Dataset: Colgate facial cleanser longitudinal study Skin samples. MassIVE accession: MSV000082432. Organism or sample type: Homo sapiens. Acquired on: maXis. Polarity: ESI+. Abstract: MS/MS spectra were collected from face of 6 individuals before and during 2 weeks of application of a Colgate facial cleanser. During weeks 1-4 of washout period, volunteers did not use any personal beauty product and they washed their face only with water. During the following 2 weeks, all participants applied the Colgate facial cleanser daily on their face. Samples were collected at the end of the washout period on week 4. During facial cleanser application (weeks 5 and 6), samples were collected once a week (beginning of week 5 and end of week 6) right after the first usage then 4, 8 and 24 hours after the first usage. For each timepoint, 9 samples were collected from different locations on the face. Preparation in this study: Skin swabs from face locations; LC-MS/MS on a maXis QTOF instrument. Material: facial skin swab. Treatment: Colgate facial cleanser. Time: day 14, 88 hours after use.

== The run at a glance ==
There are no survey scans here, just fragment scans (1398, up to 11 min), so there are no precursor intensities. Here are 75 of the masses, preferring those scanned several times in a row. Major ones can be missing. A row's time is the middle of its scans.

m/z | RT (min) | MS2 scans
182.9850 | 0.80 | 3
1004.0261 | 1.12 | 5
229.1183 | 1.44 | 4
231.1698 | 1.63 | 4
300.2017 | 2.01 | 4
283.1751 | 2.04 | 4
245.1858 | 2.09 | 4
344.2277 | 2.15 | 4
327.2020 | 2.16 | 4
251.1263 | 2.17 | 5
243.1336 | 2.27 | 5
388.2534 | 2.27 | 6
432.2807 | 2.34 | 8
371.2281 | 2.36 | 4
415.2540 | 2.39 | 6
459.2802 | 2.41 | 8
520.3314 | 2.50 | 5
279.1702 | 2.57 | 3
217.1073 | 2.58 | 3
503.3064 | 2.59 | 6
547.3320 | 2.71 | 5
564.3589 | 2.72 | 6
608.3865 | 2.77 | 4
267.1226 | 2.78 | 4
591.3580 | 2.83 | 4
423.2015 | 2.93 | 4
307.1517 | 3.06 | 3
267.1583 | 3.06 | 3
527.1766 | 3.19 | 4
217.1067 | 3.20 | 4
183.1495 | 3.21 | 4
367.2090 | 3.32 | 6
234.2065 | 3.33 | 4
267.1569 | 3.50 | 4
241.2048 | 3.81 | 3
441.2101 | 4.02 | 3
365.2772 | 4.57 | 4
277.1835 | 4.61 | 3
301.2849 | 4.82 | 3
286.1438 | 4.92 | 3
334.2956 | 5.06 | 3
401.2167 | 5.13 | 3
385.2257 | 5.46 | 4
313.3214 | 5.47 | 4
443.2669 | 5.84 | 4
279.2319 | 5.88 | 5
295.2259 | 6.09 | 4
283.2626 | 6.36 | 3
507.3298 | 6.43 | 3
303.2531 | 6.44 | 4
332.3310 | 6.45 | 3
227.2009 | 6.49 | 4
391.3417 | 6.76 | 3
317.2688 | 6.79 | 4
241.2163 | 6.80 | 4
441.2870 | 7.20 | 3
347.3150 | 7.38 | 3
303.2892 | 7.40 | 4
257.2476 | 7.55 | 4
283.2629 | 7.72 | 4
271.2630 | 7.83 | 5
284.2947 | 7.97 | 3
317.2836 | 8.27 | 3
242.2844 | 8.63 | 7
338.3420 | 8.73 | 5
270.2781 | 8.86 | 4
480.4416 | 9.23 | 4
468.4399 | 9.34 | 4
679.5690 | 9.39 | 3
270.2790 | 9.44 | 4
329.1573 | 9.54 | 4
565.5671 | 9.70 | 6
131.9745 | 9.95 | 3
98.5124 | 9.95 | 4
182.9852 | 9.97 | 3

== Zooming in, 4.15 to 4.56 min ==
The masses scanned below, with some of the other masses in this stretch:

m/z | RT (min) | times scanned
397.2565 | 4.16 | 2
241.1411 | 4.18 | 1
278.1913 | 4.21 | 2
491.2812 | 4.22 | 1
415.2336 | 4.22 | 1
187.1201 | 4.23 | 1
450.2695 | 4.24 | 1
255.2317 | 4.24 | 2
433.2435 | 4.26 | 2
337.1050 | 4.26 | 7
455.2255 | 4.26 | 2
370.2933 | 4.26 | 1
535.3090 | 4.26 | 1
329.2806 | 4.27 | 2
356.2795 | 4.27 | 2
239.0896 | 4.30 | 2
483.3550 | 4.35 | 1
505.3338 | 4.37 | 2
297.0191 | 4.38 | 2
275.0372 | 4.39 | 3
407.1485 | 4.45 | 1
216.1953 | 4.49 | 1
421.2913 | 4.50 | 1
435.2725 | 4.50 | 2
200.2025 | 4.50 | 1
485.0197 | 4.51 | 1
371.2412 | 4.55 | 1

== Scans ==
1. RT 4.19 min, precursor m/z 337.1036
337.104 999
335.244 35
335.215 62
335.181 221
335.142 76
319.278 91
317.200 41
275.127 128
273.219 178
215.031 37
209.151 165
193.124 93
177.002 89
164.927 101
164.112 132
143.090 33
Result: Best ion formula, uncertain: C18H18NaO5+. Another ion of the same compound would help confirm this.

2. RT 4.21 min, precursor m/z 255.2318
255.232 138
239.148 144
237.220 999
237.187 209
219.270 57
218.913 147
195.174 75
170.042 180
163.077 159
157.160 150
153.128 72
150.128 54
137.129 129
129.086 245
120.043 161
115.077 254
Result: Ion C16H31O2+, likely [M+H]+ of C16H30O2; structure open.

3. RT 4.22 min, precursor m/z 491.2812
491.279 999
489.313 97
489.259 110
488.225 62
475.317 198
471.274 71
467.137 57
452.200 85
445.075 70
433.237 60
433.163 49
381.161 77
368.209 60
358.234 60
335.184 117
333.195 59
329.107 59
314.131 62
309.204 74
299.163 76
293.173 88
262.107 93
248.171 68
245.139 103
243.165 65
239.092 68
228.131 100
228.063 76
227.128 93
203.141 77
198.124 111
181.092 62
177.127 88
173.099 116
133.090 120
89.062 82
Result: Best ion formula, uncertain: C22H44NaO10+. Another ion of the same compound would help confirm this.

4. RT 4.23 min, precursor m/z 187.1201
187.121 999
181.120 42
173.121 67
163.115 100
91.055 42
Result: The ion is C10H16N2Na+. Another ion of the same compound would help confirm this.

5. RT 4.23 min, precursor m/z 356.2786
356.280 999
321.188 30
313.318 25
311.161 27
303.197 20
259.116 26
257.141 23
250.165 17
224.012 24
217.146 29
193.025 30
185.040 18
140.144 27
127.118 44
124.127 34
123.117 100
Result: Best ion formula, uncertain: C20H38NO4+.

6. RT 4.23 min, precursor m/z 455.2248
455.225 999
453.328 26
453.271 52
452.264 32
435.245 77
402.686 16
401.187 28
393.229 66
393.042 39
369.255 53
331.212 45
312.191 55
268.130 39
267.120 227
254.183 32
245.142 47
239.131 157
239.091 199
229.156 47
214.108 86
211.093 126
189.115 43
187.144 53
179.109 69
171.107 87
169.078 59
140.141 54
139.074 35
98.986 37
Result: The ion is C21H36NaO9+. Another ion of the same compound would help confirm this.

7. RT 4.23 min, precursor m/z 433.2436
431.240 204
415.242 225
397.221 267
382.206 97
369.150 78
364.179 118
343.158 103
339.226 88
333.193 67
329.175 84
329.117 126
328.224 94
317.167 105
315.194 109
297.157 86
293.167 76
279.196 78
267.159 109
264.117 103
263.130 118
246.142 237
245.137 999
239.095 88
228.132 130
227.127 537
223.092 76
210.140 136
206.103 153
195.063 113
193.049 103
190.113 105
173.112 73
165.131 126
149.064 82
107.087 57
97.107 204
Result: Best ion formula, uncertain: C21H37O9+.
Fragment ions: 193.049 = C10H9O4+; 227.127 = C12H19O4+; 245.137 = C12H21O5+; 267.159 = C15H23O4+; 279.196 = C17H27O3+; 315.194 = C20H27O3+; 329.175 = C20H25O4+; 333.193 = C16H29O7+; 397.221 = C21H33O7+ loss of 2 H2O

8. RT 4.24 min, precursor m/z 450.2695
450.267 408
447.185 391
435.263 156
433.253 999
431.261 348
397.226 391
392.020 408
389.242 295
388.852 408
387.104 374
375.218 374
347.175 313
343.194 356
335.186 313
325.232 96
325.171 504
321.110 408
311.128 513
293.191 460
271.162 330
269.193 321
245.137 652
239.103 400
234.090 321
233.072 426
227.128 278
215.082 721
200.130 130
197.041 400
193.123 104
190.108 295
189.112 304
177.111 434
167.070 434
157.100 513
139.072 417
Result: The ion is C21H40NO9+. This scan alone may not settle the call.

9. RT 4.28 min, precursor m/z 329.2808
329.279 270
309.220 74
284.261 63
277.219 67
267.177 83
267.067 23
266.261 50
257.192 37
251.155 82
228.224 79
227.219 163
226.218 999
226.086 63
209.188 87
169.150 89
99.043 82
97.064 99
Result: Tentative formulas, best first: C18H37N2O3+, score 0.11.

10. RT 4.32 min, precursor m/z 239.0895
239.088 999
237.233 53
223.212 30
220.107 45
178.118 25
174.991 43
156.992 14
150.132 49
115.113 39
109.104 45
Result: Best ion formula, uncertain: C10H16NaO5+. Another ion of the same compound would help confirm this.

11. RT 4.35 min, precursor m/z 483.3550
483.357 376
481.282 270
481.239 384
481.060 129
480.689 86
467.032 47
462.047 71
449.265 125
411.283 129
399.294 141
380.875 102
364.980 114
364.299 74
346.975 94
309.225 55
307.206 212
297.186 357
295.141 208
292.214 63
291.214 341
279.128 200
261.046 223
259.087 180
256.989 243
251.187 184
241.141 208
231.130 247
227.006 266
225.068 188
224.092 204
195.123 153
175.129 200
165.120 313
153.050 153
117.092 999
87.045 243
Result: Best ion formula, uncertain: C24H51O9+. This scan alone may not settle the call. Some main peaks are unassigned, so the spectrum may be mixed.

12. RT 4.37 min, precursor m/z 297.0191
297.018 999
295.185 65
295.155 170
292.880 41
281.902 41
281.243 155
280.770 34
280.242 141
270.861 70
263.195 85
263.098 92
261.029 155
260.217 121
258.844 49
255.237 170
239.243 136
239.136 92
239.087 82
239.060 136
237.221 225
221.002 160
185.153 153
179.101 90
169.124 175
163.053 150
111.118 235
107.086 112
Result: Best ion formula, uncertain: C9H17Cl2NaO3P+. Another ion of the same compound would help confirm this.

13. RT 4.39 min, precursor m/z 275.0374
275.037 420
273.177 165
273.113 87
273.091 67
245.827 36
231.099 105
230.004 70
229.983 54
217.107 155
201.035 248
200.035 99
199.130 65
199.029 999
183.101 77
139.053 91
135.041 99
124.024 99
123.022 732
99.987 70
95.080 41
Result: Best ion formula, uncertain: C9H18Cl2O3P+. This scan alone may not settle the call.

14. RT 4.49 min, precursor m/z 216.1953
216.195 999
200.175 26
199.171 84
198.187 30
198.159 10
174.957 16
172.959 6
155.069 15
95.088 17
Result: The ion is C12H26NO2+. This scan alone may not settle the call.

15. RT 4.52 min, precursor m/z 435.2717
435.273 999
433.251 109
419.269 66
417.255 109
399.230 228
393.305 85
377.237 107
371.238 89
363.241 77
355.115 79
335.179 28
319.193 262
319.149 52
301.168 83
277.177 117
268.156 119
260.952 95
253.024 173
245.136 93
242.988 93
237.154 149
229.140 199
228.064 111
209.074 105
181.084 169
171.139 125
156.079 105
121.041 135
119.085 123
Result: Best ion formula, uncertain: C25H39O6+. This scan alone may not settle the call.

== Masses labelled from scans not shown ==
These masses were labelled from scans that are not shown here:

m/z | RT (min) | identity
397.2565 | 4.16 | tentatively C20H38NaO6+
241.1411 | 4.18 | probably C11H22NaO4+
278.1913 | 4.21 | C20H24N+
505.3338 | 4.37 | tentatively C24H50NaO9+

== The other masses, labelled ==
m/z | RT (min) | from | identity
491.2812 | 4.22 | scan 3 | tentatively C22H44NaO10+
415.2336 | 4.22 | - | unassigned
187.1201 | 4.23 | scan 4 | probably C10H16N2Na+
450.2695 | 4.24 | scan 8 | probably C21H40NO9+
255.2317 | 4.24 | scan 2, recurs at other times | probably C16H30O2 [M+H]+ (perhaps background, or a peak's tail)
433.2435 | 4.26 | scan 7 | tentatively C21H37O9+
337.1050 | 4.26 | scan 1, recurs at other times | tentatively C18H18NaO5+ (perhaps background, or a peak's tail)
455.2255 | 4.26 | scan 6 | probably C21H36NaO9+
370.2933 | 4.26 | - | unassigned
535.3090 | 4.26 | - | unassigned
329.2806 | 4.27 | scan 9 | unassigned
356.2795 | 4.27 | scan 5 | tentatively C20H38NO4+
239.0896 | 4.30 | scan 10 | tentatively C10H16NaO5+
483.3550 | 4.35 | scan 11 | tentatively C24H51O9+ (the spectrum may be mixed)
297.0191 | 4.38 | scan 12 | tentatively C9H17Cl2NaO3P+
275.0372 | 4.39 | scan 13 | tentatively C9H18Cl2O3P+
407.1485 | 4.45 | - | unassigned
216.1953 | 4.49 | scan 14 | probably C12H26NO2+
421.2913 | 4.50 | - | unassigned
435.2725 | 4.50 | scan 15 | tentatively C25H39O6+
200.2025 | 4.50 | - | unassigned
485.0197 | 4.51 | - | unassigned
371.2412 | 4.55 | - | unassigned